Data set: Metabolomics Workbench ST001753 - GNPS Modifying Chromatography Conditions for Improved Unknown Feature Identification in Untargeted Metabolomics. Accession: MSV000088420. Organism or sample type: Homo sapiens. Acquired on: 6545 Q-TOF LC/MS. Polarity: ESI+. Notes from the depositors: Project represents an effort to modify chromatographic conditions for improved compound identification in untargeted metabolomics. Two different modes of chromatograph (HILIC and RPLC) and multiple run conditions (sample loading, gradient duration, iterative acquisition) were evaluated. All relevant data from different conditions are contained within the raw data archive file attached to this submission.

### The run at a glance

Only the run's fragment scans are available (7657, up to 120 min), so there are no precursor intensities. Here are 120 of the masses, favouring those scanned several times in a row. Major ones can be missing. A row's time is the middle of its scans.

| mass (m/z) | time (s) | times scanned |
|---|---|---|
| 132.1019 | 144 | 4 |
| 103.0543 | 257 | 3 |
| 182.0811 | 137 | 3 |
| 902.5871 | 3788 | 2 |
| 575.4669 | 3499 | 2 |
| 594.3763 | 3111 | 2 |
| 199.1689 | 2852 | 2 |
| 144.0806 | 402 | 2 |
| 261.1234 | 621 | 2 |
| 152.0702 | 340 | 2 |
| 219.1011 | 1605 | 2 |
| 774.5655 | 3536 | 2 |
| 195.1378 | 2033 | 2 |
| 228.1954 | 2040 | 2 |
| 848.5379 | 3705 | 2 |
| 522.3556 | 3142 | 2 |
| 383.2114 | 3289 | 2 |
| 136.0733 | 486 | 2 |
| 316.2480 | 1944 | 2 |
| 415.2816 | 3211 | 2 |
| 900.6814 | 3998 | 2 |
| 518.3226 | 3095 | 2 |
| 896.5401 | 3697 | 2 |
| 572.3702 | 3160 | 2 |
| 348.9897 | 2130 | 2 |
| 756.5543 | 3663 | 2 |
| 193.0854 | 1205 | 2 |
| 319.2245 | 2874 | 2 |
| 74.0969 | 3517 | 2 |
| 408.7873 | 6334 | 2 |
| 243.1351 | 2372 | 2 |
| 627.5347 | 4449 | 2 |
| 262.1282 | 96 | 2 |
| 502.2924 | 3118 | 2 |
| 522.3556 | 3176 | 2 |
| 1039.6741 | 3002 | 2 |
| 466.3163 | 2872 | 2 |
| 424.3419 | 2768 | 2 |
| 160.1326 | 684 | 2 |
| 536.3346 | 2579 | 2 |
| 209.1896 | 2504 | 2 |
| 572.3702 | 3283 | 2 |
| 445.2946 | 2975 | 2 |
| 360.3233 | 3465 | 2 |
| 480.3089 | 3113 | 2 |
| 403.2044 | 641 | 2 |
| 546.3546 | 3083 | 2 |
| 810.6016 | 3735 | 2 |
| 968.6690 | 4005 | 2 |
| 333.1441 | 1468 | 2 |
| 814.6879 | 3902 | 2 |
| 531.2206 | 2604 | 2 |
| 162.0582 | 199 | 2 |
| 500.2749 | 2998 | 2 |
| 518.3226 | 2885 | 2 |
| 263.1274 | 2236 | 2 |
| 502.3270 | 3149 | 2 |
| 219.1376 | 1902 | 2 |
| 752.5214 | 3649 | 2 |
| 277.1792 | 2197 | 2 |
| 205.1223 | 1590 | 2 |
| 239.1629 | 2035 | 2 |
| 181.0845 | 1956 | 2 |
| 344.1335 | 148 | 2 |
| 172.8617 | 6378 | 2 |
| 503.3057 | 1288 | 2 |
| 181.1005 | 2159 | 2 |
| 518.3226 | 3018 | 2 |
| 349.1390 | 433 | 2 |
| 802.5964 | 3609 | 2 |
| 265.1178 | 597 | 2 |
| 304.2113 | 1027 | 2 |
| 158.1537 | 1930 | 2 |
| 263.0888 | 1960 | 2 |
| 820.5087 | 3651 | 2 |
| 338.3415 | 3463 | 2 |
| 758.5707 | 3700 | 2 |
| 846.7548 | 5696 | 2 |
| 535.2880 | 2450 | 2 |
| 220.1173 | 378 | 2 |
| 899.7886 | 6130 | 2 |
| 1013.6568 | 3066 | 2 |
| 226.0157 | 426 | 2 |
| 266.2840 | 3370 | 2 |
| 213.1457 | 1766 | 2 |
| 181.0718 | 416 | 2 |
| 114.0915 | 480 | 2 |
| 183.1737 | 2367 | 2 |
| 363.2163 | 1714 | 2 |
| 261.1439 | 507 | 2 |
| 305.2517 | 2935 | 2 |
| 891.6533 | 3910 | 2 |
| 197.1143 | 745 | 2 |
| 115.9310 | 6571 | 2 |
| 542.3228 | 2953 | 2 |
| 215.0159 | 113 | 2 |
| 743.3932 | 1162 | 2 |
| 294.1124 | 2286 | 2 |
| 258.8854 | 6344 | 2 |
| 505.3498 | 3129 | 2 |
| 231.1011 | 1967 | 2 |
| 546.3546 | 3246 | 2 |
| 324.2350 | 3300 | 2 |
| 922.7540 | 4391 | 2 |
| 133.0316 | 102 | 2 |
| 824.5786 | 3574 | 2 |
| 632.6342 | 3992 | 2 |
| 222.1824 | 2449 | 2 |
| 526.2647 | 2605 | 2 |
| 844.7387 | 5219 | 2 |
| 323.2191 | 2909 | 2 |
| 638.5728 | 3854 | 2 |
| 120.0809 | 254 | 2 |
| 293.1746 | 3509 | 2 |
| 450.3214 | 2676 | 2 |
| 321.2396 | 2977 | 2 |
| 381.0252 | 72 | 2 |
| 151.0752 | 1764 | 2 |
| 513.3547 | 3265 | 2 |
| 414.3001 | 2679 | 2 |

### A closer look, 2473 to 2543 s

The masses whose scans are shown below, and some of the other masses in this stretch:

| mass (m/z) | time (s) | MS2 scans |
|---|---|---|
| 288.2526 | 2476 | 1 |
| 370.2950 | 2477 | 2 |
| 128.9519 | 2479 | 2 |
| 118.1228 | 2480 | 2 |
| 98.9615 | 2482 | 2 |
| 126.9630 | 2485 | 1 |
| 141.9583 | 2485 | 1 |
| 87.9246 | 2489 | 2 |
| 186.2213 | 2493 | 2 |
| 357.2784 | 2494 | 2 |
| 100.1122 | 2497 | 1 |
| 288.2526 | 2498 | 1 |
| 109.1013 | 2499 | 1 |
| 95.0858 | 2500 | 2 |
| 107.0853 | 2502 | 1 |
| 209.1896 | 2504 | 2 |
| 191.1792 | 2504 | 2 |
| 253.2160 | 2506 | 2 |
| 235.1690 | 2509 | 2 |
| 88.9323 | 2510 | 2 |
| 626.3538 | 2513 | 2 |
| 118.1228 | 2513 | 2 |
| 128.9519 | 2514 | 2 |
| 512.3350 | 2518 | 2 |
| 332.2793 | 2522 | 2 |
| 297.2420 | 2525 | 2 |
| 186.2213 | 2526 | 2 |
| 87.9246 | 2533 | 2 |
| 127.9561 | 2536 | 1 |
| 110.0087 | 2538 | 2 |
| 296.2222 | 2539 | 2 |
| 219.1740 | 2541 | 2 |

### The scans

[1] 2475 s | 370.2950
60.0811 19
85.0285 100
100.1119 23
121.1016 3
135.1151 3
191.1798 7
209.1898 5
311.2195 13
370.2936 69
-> [M+H]+ of CAR 14:1, C21H39NO4 (rule-based lipid annotation).
Annotated peaks: 370.2936 C21H40NO4+ precursor | 311.2195 C18H31O4+ (C3H9N lost) | 209.1898 C14H25O+ (C7H15NO3 lost) | 191.1798 C14H23+ (C7H17NO4 lost) | 100.1119 C6H14N+ | 85.0285 C4H5O2+ | 60.0811 C3H10N+

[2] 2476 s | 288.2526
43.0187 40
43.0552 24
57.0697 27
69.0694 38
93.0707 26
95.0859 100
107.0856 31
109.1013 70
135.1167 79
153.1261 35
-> C16H34NO3+; most likely C16H30O3 as [M+NH4]+. No structure assigned. (p = 0.87).
Candidates for C16H30O3 [M+NH4]+, with the chance of each: 0.18 7-(2-hydroxyethoxy)-2,4,7,9-tetramethyldec-5-yn-4-ol, CC(C)CC(C)(O)C#CC(C)(CC(C)C)OCCO | 0.82 not listed
Annotated peaks: 153.1261 C10H17O+ | 135.1167 C10H15+ | 109.1013 C8H13+ | 107.0856 C8H11+ | 95.0859 C7H11+ | 69.0694 C5H9+ | 57.0697 C4H9+ | 43.0187 C2H3O+

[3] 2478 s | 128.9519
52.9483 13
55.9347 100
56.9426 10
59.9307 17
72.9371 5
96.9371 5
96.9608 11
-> Reads as inorganic or metal-containing ion. (p = 0.80)

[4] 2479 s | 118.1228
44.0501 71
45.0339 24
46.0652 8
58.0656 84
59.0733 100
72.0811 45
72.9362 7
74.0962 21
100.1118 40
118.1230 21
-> Likely N,N-Diethylethanolamine, CCN(CC)CCO (C6H15NO, [M+H]+). (p = 0.80).
Candidates for C6H15NO [M+H]+, with the chance of each: 0.80 N,N-Diethylethanolamine, CCN(CC)CCO | 0.20 not listed
Annotated peaks: 118.1230 C6H16NO+ precursor | 100.1118 C6H14N+ (H2O lost) | 74.0962 C4H12N+ (C2H4O lost) | 72.0811 C4H10N+ (C2H6O lost) | 58.0656 C3H8N+ (C3H8O lost) | 46.0652 C2H8N+ (C4H8O lost) | 45.0339 C2H5O+ (C4H11N lost) | 44.0501 C2H6N+ (C4H10O lost)

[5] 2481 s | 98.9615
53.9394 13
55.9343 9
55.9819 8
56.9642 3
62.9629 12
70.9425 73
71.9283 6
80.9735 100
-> Reads as inorganic or metal-containing ion. (p = 0.80)

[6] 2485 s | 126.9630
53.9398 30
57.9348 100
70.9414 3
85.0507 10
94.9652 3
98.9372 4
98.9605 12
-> Reads as inorganic or metal-containing ion. (p = 0.80)

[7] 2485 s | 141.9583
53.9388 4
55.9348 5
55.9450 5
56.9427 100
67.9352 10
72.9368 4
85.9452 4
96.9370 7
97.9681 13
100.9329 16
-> Reads as inorganic or metal-containing ion. (p = 0.80)

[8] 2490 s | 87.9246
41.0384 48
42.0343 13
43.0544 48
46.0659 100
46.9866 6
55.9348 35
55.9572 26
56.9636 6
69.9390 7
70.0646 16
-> Unassigned.

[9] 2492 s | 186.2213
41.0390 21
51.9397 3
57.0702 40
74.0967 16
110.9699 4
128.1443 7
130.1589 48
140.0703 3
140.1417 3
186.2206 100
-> Tentative composition C12H28N+. This spectrum alone may not be enough to confirm it. (p = 0.84).
Annotated peaks: 186.2206 C12H28N+ precursor | 130.1589 C8H20N+ (C4H8 lost) | 74.0967 C4H12N+ (C8H16 lost) | 57.0702 C4H9+ (C8H19N lost) | 41.0390 C3H5+

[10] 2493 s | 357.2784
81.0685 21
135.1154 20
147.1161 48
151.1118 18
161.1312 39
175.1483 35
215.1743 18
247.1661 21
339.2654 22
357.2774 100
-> The ion is C24H37O2+.

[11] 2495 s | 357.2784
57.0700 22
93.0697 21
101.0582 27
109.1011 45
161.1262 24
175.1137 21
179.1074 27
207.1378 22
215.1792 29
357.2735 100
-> Fragments with one fitting formula: 109.1011 C8H13+, 93.0697 C7H9+, 57.0700 C4H9+.

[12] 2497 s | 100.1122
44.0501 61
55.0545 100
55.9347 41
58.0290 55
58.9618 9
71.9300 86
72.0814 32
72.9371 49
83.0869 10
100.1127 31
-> C6H14N+; most likely C6H13N as [M+H]+. No structure assigned.

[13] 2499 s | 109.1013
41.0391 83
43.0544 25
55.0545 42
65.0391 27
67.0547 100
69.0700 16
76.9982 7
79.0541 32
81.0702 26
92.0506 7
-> The ion is C8H13+. (p = 0.99).
Annotated peaks: 81.0702 C6H9+ (C2H4 lost) | 79.0541 C6H7+ (C2H6 lost) | 69.0700 C5H9+ (C3H4 lost) | 67.0547 C5H7+ (C3H6 lost) | 65.0391 C5H5+ (C3H8 lost) | 55.0545 C4H7+ (C4H6 lost) | 43.0544 C3H7+ (C5H6 lost) | 41.0391 C3H5+ (C5H8 lost)

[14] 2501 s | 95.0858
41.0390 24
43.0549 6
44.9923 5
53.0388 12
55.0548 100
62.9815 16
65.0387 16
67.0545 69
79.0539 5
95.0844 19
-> The ion is C7H11+. (p = 1.00).
Annotated peaks: 95.0844 C7H11+ precursor | 79.0539 C6H7+ (CH4 lost) | 67.0545 C5H7+ (C2H4 lost) | 65.0387 C5H5+ (C2H6 lost) | 55.0548 C4H7+ (C3H4 lost) | 53.0388 C4H5+ (C3H6 lost) | 43.0549 C3H7+ (C4H4 lost) | 41.0390 C3H5+ (C4H6 lost)

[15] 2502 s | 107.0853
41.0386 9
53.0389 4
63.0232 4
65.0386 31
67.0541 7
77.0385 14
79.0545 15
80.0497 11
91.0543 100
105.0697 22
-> The ion is C8H11+. (p = 1.00).
Annotated peaks: 91.0543 C7H7+ (CH4 lost) | 79.0545 C6H7+ (C2H4 lost) | 77.0385 C6H5+ (C2H6 lost) | 67.0541 C5H7+ (C3H4 lost) | 65.0386 C5H5+ (C3H6 lost) | 41.0386 C3H5+ (C5H6 lost)

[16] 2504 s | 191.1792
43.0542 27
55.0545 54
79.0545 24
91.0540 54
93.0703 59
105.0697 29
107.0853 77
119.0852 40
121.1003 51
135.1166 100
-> The ion is C14H23+. (p = 1.00).
Annotated peaks: 135.1166 C10H15+ (C4H8 lost) | 121.1003 C9H13+ (C5H10 lost) | 119.0852 C9H11+ (C5H12 lost) | 107.0853 C8H11+ (C6H12 lost) | 105.0697 C8H9+ (C6H14 lost) | 93.0703 C7H9+ (C7H14 lost) | 91.0540 C7H7+ (C7H16 lost) | 79.0545 C6H7+ (C8H16 lost) | 55.0545 C4H7+ (C10H16 lost) | 43.0542 C3H7+ (C11H16 lost)

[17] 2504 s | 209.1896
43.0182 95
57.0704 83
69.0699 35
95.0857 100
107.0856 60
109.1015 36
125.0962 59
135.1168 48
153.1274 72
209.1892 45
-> The ion is C14H25O+. (p = 1.00).
Annotated peaks: 209.1892 C14H25O+ precursor | 153.1274 C10H17O+ (C4H8 lost) | 135.1168 C10H15+ (C4H10O lost) | 125.0962 C8H13O+ (C6H12 lost) | 109.1015 C8H13+ (C6H12O lost) | 107.0856 C8H11+ (C6H14O lost) | 95.0857 C7H11+ (C7H14O lost) | 69.0699 C5H9+ (C9H16O lost) | 57.0704 C4H9+ (C10H16O lost) | 43.0182 C2H3O+ (C12H22 lost)

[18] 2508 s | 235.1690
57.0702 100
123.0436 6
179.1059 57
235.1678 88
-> Likely 3,5-Ditert-butyl-4-hydroxybenzaldehyde, CC(C)(C)c1cc(C=O)cc(C(C)(C)C)c1O (C15H22O2, [M+H]+). (p = 0.88).
Candidates for C15H22O2 [M+H]+, with the chance of each: 0.88 3,5-Ditert-butyl-4-hydroxybenzaldehyde, CC(C)(C)c1cc(C=O)cc(C(C)(C)C)c1O | 0.06 3,5-Di-tert-butylsalicylaldehyde, CC(C)(C)c1cc(C=O)c(O)c(C(C)(C)C)c1 | 0.06 not listed
Annotated peaks: 235.1678 C15H23O2+ precursor | 179.1059 C11H15O2+ (piece *c1cc(C=O)cc(C(C)(C)C)c1O) | 123.0436 C7H7O2+ (C8H16 lost) | 57.0702 C4H9+ (piece *C(C)(C)C)

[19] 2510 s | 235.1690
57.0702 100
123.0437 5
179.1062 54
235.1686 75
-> [M+H]+, C15H22O2, CC(C)(C)c1cc(C=O)cc(C(C)(C)C)c1O, 3,5-Ditert-butyl-4-hydroxybenzaldehyde [level 2] The spectrum does not separate it from Petasol (C=C(C)C1CC2(C)C(=CC1=O)CCC(O)C2C).
Annotated peaks: 235.1686 C15H23O2+ precursor | 179.1062 C11H15O2+ (C4H8 lost) | 123.0437 C7H7O2+ (C8H16 lost) | 57.0702 C4H9+ (C11H14O2 lost)

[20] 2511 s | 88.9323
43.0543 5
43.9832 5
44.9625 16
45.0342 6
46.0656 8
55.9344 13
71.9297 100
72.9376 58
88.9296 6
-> Reads as inorganic or metal-containing ion. (p = 0.80)

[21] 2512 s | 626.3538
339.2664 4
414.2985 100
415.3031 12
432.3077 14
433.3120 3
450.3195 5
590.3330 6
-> C32H52NO11+; most likely C32H51NO11 as [M+H]+. No structure assigned. (p = 0.96). Class: Steroids and steroid derivatives.
Candidates for C32H51NO11 [M+H]+, with the chance of each: 0.17 CC(CCC(=O)NCC(=O)O)C1CCC2C3CCC4CC(OC5OC(C(=O)O)C(O)C(O)C5O)CCC4(C)C3CC(O)C12C (in silico) | 0.15 Glycochenodeoxycholic acid 3-glucuronide, CC(CCC(=O)NCC(=O)O)C1CCC2C3C(O)CC4CC(OC5OC(C(=O)O)C(O)C(O)C5O)CCC4(C)C3CCC12C | 0.68 not listed
Annotated peaks: 590.3330 C32H48NO9+ (2 H2O lost) | 450.3195 C26H44NO5+ (C6H8O6 lost) | 414.2985 C26H40NO3+

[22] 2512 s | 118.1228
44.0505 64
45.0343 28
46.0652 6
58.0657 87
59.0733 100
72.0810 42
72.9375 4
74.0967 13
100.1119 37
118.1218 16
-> Likely N,N-Diethylethanolamine, CCN(CC)CCO (C6H15NO, [M+H]+). (p = 0.80).
Candidates for C6H15NO [M+H]+, with the chance of each: 0.80 N,N-Diethylethanolamine, CCN(CC)CCO | 0.20 not listed
Annotated peaks: 118.1218 C6H16NO+ precursor | 100.1119 C6H14N+ (H2O lost) | 74.0967 C4H12N+ (C2H4O lost) | 72.0810 C4H10N+ (C2H6O lost) | 58.0657 C3H8N+ (C3H8O lost) | 46.0652 C2H8N+ (C4H8O lost) | 45.0343 C2H5O+ (C4H11N lost)

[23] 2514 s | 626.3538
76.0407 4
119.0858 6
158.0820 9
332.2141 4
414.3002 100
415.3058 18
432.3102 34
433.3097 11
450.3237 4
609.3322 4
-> C32H52NO11+; most likely C32H51NO11 as [M+H]+. No structure assigned. (p = 0.92).
Candidates for C32H51NO11 [M+H]+, with the chance of each: 0.17 CC(CCC(=O)NCC(=O)O)C1CCC2C3CCC4CC(OC5OC(C(=O)O)C(O)C(O)C5O)CCC4(C)C3CC(O)C12C (in silico) | 0.15 Glycochenodeoxycholic acid 3-glucuronide, CC(CCC(=O)NCC(=O)O)C1CCC2C3C(O)CC4CC(OC5OC(C(=O)O)C(O)C(O)C5O)CCC4(C)C3CCC12C | 0.68 not listed
Annotated peaks: 433.3097 C30H41O2+ | 432.3102 C26H42NO4+ (C6H10O7 lost) | 414.3002 C26H40NO3+ | 119.0858 C9H11+

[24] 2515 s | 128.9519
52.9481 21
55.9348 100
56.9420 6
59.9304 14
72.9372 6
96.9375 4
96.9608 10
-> Reads as inorganic or metal-containing ion. (p = 0.80)

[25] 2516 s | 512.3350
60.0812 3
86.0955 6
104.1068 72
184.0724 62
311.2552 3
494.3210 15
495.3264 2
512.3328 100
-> A weak lead: LPC 16:0;O, C24H50NO8P, [M+H]+. (p = 0.99).
Annotated peaks: 512.3328 C24H51NO8P+ precursor | 494.3210 C24H49NO7P+ (H2O lost) | 184.0724 C5H15NO4P+ | 104.1068 C5H14NO+ | 86.0955 C5H12N+

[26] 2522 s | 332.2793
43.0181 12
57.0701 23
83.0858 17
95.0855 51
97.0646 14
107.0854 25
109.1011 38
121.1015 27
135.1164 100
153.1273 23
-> C18H38NO4+; most likely C18H34O4 as [M+NH4]+. No structure assigned. (p = 0.87).
Candidates for C18H34O4 [M+NH4]+, with the chance of each: 0.29 CC(C)CC(C)(C#CC(C)(CC(C)C)OCCO)OCCO | 0.71 not listed
Annotated peaks: 153.1273 C10H17O+ | 135.1164 C10H15+ | 121.1015 C9H13+ | 109.1011 C8H13+ | 107.0854 C8H11+ | 97.0646 C6H9O+ | 95.0855 C7H11+ | 83.0858 C6H11+ | 57.0701 C4H9+ | 43.0181 C2H3O+

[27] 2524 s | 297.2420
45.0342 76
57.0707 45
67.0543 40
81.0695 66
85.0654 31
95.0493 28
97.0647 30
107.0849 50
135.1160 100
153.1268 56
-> The ion is C18H33O3+. (p = 0.99).
Candidates for C18H32O3 [M+H]+, with the chance of each: 0.30 octanoyl dec-9-enoate, C=CCCCCCCCC(=O)OC(=O)CCCCCCC | 0.13 CCCCCCCC(=O)OC1CC2CCC1(C)OC2(C)C | 0.57 not listed
Annotated peaks: 153.1268 C10H17O+ (C8H16O2 lost) | 135.1160 C10H15+ (C8H18O3 lost) | 107.0849 C8H11+ (C10H22O3 lost) | 97.0647 C6H9O+ | 95.0493 C6H7O+ | 85.0654 C5H9O+ | 81.0695 C6H9+ | 67.0543 C5H7+ | 57.0707 C4H9+ | 45.0342 C2H5O+

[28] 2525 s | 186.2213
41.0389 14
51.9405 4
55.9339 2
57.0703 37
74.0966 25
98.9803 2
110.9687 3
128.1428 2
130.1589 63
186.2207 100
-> The ion is C12H28N+. (p = 1.00). Class: Organonitrogen compounds.
Annotated peaks: 186.2207 C12H28N+ precursor | 130.1589 C8H20N+ (C4H8 lost) | 74.0966 C4H12N+ (C8H16 lost) | 57.0703 C4H9+ (C8H19N lost) | 41.0389 C3H5+

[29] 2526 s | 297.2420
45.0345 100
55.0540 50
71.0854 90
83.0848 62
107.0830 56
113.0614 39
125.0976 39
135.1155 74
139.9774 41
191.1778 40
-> The ion is C18H33O3+.

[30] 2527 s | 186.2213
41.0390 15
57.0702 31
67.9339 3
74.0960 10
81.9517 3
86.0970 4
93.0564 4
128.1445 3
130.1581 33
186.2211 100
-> The ion is C12H28N+. (p = 1.00).
Annotated peaks: 186.2211 C12H28N+ precursor | 130.1581 C8H20N+ (C4H8 lost) | 86.0970 C5H12N+ (C7H16 lost) | 74.0960 C4H12N+ (C8H16 lost) | 57.0702 C4H9+ (C8H19N lost) | 41.0390 C3H5+

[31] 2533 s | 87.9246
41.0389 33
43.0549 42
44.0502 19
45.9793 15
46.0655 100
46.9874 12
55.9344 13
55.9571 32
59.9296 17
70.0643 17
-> Neutral losses: CO to 59.9296.

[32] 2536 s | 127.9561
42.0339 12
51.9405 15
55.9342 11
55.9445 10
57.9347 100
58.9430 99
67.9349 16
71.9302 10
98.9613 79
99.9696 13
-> Reads as inorganic or metal-containing ion. (p = 0.80)

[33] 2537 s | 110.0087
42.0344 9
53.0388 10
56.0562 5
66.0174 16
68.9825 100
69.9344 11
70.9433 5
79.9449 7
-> Reads as inorganic or metal-containing ion. (p = 0.80)

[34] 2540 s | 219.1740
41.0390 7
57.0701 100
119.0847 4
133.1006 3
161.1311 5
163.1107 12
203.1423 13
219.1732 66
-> The ion is C15H23O+. (p = 1.00).
Annotated peaks: 219.1732 C15H23O+ precursor | 203.1423 C14H19O+ (CH4 lost) | 163.1107 C11H15O+ (C4H8 lost) | 57.0701 C4H9+ (C11H14O lost) | 41.0390 C3H5+ (C12H18O lost)

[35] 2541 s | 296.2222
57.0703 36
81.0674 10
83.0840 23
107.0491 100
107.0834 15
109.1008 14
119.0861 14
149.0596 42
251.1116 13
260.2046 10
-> The ion is C17H30NO3+. (p = 0.98).
Annotated peaks: 149.0596 C9H9O2+ | 119.0861 C9H11+ (C8H19NO3 lost) | 109.1008 C8H13+ (C9H17NO3 lost) | 107.0491 C7H7O+ (C10H23NO2 lost) | 57.0703 C4H9+

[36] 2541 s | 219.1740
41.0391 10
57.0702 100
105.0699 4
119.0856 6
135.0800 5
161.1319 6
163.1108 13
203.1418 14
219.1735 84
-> The ion is C15H23O+. (p = 1.00).
Candidates for C15H22O [M+H]+, with the chance of each: 0.17 C=C1C=C(C(C)(C)C)C(=O)C(C(C)(C)C)=C1 | 0.05 3,5-Di-tert-butylbenzaldehyde, CC(C)(C)c1cc(C=O)cc(C(C)(C)C)c1 | 0.78 not listed
Annotated peaks: 219.1735 C15H23O+ precursor | 203.1418 C14H19O+ (CH4 lost) | 163.1108 C11H15O+ (C4H8 lost) | 161.1319 C12H17+ (C3H6O lost) | 135.0800 C9H11O+ (C6H12 lost) | 119.0856 C9H11+ (C6H12O lost) | 57.0702 C4H9+ (C11H14O lost) | 41.0391 C3H5+ (C12H18O lost)

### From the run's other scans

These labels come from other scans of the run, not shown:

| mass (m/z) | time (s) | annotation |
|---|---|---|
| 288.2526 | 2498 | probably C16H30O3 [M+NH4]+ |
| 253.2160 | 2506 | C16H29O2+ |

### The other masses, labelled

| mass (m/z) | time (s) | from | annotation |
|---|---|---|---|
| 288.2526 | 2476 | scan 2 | probably C16H30O3 [M+NH4]+ |
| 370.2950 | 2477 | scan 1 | CAR 14:1, C21H39NO4 [M+H]+ |
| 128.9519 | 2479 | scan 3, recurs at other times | probably an inorganic or metal-containing ion (perhaps background, or a peak's tail) |
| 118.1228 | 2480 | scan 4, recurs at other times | likely N,N-Diethylethanolamine, C6H15NO [M+H]+, usually a lab contaminant (perhaps background, or a peak's tail) |
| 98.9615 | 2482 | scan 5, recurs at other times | probably an inorganic or metal-containing ion (perhaps background, or a peak's tail) |
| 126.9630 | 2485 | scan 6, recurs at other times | probably an inorganic or metal-containing ion (perhaps background, or a peak's tail) |
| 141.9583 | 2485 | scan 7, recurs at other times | probably an inorganic or metal-containing ion (perhaps background, or a peak's tail) |
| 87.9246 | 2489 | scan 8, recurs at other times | unlabelled (perhaps background, or a peak's tail) |
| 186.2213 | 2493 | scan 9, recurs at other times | tentatively C12H28N+ (perhaps background, or a peak's tail) |
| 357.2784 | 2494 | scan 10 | probably C24H37O2+ |
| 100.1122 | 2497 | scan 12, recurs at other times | probably C6H13N [M+H]+ (perhaps background, or a peak's tail) |
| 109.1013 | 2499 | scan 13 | C8H13+ |
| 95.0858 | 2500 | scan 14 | C7H11+ |
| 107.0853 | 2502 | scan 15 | C8H11+ |
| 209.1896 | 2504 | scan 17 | C14H25O+ |
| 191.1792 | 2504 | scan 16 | C14H23+ |
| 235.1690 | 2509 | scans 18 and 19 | likely 3,5-Ditert-butyl-4-hydroxybenzaldehyde, C15H22O2 [M+H]+, usually a lab contaminant |
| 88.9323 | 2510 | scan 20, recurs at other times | probably an inorganic or metal-containing ion (perhaps background, or a peak's tail) |
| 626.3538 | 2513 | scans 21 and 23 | probably C32H51NO11 [M+H]+ |
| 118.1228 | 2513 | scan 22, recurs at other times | likely N,N-Diethylethanolamine, C6H15NO [M+H]+, usually a lab contaminant (perhaps background, or a peak's tail) |
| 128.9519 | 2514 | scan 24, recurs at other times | probably an inorganic or metal-containing ion (perhaps background, or a peak's tail) |
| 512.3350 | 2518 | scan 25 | tentatively LPC 16:0;O, C24H50NO8P [M+H]+ |
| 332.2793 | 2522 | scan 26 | probably C18H34O4 [M+NH4]+ |
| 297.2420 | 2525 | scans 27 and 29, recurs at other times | C18H33O3+ (perhaps background, or a peak's tail) |
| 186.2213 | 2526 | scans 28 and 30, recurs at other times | C12H28N+ (perhaps background, or a peak's tail) |
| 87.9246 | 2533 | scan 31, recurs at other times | unlabelled (perhaps background, or a peak's tail) |
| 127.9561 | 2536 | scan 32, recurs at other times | probably an inorganic or metal-containing ion (perhaps background, or a peak's tail) |
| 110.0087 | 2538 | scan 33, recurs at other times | probably an inorganic or metal-containing ion (perhaps background, or a peak's tail) |
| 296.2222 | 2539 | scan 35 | C17H30NO3+ |
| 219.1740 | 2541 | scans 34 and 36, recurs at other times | C15H23O+ (perhaps background, or a peak's tail) |